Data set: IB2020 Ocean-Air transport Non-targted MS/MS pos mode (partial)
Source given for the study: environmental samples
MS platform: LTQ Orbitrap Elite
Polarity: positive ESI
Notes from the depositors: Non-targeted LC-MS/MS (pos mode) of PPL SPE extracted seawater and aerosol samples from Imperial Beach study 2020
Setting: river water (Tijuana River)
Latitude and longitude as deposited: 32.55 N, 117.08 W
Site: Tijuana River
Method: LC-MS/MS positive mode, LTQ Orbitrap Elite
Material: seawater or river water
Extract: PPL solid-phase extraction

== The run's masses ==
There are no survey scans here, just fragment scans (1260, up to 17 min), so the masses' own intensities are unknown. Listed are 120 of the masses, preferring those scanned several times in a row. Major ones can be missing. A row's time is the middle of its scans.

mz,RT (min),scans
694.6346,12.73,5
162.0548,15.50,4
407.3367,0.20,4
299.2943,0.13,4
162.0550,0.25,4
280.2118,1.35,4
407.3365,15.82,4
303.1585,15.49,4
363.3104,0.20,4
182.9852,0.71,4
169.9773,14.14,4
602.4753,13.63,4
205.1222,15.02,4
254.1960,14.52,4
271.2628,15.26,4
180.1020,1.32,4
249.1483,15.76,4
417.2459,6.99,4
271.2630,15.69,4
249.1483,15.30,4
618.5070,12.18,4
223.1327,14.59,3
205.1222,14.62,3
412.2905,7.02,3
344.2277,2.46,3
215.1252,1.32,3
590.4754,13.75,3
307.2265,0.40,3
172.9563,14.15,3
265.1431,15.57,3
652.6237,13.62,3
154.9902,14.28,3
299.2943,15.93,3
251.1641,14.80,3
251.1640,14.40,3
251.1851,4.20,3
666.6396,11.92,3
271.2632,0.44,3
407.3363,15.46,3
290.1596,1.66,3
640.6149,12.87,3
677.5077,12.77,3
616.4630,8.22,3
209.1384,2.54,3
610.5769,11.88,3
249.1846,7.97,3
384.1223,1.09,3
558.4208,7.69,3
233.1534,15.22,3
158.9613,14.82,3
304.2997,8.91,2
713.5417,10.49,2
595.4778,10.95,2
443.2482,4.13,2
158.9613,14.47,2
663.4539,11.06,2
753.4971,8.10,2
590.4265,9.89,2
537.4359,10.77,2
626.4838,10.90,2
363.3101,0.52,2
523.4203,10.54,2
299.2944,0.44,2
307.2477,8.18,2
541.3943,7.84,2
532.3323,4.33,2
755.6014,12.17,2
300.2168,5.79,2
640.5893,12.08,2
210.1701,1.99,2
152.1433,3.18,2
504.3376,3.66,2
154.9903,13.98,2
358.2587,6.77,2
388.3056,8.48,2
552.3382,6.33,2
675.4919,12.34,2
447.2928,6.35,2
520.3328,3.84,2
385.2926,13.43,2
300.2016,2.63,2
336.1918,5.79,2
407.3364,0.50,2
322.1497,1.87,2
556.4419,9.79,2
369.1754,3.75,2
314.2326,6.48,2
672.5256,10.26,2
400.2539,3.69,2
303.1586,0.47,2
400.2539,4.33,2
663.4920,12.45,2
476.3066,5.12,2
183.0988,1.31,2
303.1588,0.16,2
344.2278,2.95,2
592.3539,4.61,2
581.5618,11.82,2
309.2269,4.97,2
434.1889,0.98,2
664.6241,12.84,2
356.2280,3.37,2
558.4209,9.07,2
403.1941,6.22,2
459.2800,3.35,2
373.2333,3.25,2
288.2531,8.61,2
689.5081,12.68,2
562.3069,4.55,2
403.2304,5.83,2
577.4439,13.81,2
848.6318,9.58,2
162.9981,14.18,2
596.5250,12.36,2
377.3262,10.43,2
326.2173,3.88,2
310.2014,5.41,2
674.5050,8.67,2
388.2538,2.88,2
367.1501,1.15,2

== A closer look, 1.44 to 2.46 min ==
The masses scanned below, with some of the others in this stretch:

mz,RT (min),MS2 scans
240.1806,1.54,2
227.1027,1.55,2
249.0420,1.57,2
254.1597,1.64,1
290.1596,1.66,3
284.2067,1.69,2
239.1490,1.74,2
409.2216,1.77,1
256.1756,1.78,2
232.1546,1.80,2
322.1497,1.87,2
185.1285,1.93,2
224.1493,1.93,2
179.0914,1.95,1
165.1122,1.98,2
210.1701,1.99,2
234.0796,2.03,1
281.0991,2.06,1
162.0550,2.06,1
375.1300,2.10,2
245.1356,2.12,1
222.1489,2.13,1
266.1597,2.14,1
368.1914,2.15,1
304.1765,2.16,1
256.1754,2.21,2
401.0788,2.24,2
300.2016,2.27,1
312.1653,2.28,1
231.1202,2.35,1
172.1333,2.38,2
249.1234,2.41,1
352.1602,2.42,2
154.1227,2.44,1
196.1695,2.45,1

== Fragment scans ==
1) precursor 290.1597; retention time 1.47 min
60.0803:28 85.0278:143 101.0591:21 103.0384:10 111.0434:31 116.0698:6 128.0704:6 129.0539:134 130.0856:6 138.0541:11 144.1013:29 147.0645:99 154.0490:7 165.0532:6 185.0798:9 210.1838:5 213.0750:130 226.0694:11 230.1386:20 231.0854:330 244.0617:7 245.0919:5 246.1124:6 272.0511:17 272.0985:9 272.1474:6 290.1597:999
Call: Level 3: CAR 6:1;O2 | C13H23NO6 | [M+H]+.
Fragment ions: m/z 60.0803 C3H10N+; m/z 85.0278 C4H5O2+; m/z 101.0591 C5H9O2+; m/z 111.0434 C6H7O2+; m/z 129.0539 C6H9O3+; m/z 144.1013 C7H14NO2+; m/z 147.0645 C6H11O4+; m/z 213.0750 C10H13O5+; m/z 231.0854 C10H15O6+; m/z 290.1597 precursor

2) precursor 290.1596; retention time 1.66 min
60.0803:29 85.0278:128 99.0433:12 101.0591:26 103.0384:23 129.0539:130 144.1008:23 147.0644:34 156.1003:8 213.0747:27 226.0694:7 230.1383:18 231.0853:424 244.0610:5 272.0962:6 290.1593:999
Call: Ion formula C13H24NO6+; adduct and structure open.
Fragment ions: m/z 60.0803 C3H10N+; m/z 85.0278 C4H5O2+; m/z 101.0591 C5H9O2+; m/z 103.0384 C4H7O3+; m/z 129.0539 C6H9O3+; m/z 144.1008 C7H14NO2+; m/z 147.0644 C6H11O4+; m/z 213.0747 C10H13O5+; m/z 230.1383 C11H20NO4+; m/z 231.0853 C10H15O6+; m/z 290.1593 precursor

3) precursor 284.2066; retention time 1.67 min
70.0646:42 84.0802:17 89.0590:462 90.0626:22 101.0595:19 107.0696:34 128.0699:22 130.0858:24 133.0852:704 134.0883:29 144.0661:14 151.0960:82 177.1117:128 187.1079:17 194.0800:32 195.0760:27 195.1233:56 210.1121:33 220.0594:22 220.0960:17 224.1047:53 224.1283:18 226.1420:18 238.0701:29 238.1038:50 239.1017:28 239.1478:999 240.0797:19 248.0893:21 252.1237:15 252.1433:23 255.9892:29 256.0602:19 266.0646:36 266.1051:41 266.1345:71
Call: Likely formula C12H26O6 ([M+NH4]+, ion C12H30NO6+). Class: Organooxygen compounds.
Structure candidates for C12H26O6 [M+NH4]+, most likely first: 3,6,9,12,15-Pentaoxaheptadecan-1-ol, CCOCCOCCOCCOCCOCCO 41%; none of these 59%
Fragment ions: m/z 89.0590 C4H9O2+; m/z 133.0852 C6H13O3+; m/z 151.0960 C6H15O4+; m/z 239.1478 C10H23O6+

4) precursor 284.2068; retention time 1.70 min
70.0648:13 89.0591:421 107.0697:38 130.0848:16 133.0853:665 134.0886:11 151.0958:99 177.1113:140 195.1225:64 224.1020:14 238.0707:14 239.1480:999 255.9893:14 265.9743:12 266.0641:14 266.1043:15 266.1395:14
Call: [M+NH4]+ of C12H26O6; best candidate, uncertain: 3,6,9,12,15-Pentaoxaheptadecan-1-ol, CCOCCOCCOCCOCCOCCO. Class: Organooxygen compounds.
Structure candidates for C12H26O6 [M+NH4]+, most likely first: 3,6,9,12,15-Pentaoxaheptadecan-1-ol, CCOCCOCCOCCOCCOCCO 54%; none of these 46%
Fragment ions: m/z 89.0591 C4H9O2+; m/z 133.0853 C6H13O3+; m/z 151.0958 C6H15O4+; m/z 195.1225 C8H19O5+; m/z 239.1480 C10H23O6+

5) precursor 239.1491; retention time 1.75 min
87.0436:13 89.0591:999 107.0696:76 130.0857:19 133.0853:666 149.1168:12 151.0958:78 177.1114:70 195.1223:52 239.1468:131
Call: Ion formula C10H23O6+; adduct and structure open. Class: Organooxygen compounds.
Fragment ions: m/z 89.0591 C4H9O2+; m/z 107.0696 C4H11O3+; m/z 133.0853 C6H13O3+; m/z 151.0958 C6H15O4+; m/z 177.1114 C8H17O4+; m/z 195.1223 C8H19O5+; m/z 239.1468 precursor

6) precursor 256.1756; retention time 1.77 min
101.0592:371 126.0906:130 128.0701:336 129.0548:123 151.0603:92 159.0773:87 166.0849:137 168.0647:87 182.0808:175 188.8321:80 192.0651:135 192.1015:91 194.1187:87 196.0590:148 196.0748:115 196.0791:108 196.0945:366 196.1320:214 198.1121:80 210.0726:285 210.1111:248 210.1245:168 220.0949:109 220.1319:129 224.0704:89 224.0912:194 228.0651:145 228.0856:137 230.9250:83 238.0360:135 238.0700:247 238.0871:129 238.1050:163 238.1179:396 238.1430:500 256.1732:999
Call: Best ion formula, uncertain: C10H26NO6+. Another ion of the same compound would help confirm this.

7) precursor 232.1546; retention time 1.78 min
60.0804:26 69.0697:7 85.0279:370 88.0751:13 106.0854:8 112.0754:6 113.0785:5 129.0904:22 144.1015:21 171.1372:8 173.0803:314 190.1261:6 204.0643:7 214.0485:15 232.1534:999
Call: Fragments are those of a acylcarnitine. Mass fits CAR 4:0, C11H21NO4, as [M+H]+. The spectrum gives chain length, not branching or attachment site.
Fragment ions: m/z 60.0804 C3H10N+; m/z 85.0279 C4H5O2+; m/z 129.0904 C7H13O2+; m/z 144.1015 C7H14NO2+; m/z 173.0803 C8H13O4+; m/z 232.1534 precursor

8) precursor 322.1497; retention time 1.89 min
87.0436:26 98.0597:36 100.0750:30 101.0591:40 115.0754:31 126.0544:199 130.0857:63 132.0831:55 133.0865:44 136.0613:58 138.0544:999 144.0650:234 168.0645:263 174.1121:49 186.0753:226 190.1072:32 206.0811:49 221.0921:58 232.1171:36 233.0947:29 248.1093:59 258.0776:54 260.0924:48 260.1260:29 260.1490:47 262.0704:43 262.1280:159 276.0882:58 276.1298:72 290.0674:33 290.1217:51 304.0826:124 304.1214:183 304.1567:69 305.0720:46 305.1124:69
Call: Best ion formula, uncertain: C13H24NO8+.
Structure candidates for C13H23NO8 [M+H]+, most likely first: CC(=O)NC1C(OCCCCC(=O)O)OC(CO)C(O)C1O 10%; none of these 90%
Fragment ions: m/z 126.0544 C6H8NO2+; m/z 130.0857 C6H12NO2+; m/z 138.0544 C7H8NO2+; m/z 144.0650 C6H10NO3+; m/z 168.0645 C8H10NO3+; m/z 174.1121 C8H16NO3+; m/z 186.0753 C8H12NO4+; m/z 262.1280 C11H20NO6+; m/z 290.1217 C12H20NO7+

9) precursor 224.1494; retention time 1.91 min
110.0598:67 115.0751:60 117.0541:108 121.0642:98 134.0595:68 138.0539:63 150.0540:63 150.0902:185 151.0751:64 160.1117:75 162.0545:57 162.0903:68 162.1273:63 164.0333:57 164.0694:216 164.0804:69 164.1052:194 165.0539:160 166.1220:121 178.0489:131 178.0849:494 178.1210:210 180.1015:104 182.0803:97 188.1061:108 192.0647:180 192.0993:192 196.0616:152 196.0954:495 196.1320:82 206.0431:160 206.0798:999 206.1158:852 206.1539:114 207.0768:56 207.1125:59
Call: Small ions: 166.1220 C10H16NO+, 150.0902 C9H12NO+.

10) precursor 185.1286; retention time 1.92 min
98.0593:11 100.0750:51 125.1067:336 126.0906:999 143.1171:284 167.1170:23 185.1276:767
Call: Ion formula C9H17N2O2+; adduct and structure open. Class: Pyrrolidines.
Fragment ions: m/z 100.0750 C5H10NO+; m/z 125.1067 C7H13N2+; m/z 126.0906 C7H12NO+; m/z 143.1171 C7H15N2O+; m/z 185.1276 precursor

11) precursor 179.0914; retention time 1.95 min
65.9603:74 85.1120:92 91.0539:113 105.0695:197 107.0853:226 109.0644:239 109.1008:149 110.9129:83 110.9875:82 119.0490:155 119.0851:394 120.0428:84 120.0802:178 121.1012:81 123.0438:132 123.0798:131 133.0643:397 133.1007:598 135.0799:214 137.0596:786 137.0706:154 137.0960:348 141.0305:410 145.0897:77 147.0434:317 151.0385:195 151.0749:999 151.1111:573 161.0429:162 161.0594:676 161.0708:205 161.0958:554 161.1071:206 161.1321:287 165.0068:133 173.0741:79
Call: Small ions: 137.0706 C7H9N2O+, 109.1008 C8H13+.

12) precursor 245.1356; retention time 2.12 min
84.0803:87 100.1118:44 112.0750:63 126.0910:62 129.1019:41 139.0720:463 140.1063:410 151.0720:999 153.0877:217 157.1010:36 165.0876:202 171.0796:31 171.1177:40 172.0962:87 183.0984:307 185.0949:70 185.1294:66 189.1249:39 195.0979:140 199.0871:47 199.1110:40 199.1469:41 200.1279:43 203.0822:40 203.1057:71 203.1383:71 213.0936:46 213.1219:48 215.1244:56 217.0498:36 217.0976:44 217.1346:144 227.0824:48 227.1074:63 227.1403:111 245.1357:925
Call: Best ion formula, uncertain: C8H17N6O3+.
Structure candidates for C8H16N6O3 [M+H]+, most likely first: COCN(COC)c1nc(N)nc(NCO)n1 20%; COCNc1nc(NCO)nc(NCOC)n1 12%; COCNc1nc(N)nc(N(CO)COC)n1 10%; none of these 58%
Fragment ions: m/z 84.0803 C5H10N+; m/z 129.1019 C6H13N2O+; m/z 165.0876 C6H9N6+; m/z 183.0984 C6H11N6O+; m/z 195.0979 C7H11N6O+; m/z 215.1244 C7H15N6O2+; m/z 245.1357 precursor

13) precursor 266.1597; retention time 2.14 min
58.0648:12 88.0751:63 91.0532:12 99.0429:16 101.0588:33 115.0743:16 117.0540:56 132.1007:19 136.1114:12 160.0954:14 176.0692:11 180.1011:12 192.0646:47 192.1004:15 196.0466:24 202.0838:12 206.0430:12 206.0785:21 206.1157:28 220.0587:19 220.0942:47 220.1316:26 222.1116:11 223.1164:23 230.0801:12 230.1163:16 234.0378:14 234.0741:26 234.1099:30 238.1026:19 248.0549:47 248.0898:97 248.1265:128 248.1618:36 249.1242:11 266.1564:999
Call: Small ions: 132.1007 C6H14NO2+, 117.0540 C5H9O3+, 115.0743 C6H11O2+, 101.0588 C5H9O2+, 88.0751 C4H10NO+, 58.0648 C3H8N+.

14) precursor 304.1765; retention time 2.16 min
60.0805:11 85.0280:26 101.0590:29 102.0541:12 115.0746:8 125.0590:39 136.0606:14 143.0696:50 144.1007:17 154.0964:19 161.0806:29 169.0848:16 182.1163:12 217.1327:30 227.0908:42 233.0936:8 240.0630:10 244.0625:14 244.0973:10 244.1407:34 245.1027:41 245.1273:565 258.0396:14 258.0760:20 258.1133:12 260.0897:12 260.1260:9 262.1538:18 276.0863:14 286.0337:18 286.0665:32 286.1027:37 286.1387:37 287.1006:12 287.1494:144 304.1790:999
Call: Precursor loses NH3 to 287.1494. Small ions: 143.0696 C7H11O3+, 125.0590 C7H9O2+, 101.0590 C5H9O2+.

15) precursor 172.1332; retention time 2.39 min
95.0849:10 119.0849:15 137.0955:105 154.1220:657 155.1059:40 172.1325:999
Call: [M+H]+ of gabapentin (C9H17NO2); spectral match. NCC1(CC(=O)O)CCCCC1. Class: Carboxylic acids and derivatives.
Fragment ions: m/z 95.0849 C7H11+; m/z 119.0849 C9H11+; m/z 137.0955 C9H13O+; m/z 154.1220 C9H16NO+; m/z 155.1059 C9H15O2+; m/z 172.1325 precursor

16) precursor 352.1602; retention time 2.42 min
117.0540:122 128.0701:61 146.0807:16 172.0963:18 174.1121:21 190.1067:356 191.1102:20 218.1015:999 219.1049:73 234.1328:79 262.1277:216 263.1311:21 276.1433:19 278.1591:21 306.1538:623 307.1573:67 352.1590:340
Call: Ion formula C14H26NO9+; adduct and structure open. Class: Carboxylic acids and derivatives.
Fragment ions: m/z 117.0540 C5H9O3+; m/z 128.0701 C6H10NO2+; m/z 190.1067 C8H16NO4+; m/z 218.1015 C9H16NO5+; m/z 234.1328 C10H20NO5+; m/z 262.1277 C11H20NO6+; m/z 306.1538 C13H24NO7+; m/z 352.1590 precursor

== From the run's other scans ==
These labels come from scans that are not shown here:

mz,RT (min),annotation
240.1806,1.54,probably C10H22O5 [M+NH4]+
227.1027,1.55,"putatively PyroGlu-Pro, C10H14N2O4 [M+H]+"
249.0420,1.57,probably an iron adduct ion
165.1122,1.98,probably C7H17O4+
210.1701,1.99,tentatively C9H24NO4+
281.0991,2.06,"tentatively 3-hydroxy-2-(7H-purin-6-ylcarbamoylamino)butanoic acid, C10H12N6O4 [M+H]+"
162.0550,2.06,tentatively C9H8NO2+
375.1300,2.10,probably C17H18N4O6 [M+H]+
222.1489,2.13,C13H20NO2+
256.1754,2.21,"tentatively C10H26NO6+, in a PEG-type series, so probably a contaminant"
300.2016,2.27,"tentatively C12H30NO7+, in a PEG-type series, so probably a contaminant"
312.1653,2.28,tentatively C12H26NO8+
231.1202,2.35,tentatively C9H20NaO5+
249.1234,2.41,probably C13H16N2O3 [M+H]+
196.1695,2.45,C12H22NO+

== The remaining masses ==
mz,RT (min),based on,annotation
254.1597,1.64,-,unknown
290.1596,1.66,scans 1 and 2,"CAR 6:1;O2, C13H23NO6 [M+H]+"
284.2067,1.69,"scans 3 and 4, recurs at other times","tentatively 3,6,9,12,15-Pentaoxaheptadecan-1-ol, C12H26O6 [M+NH4]+, usually a lab contaminant (perhaps background, or a peak's tail)"
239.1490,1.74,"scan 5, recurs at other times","C10H23O6+ (perhaps background, or a peak's tail)"
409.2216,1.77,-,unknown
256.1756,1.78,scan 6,"tentatively C10H26NO6+, in a PEG-type series, so probably a contaminant"
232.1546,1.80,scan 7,"CAR 4:0, C11H21NO4 [M+H]+"
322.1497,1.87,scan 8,tentatively C13H24NO8+
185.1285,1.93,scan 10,C9H17N2O2+
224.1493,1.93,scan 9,unknown
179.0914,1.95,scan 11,unknown
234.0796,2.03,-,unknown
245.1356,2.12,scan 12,tentatively C8H17N6O3+
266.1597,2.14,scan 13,unknown
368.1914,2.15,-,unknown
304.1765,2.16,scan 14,unknown
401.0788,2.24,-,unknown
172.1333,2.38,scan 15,"putatively gabapentin, C9H17NO2 [M+H]+"
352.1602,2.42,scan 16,C14H26NO9+
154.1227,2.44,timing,probably [M+H-H2O]+ of the molecule that gives 172.1333 (putatively gabapentin)

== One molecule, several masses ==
- At 2.38 min, 2 masses probably come from one molecule, putatively gabapentin (C9H17NO2): 172.1333 [M+H]+ and 154.1227 [M+H-H2O]+.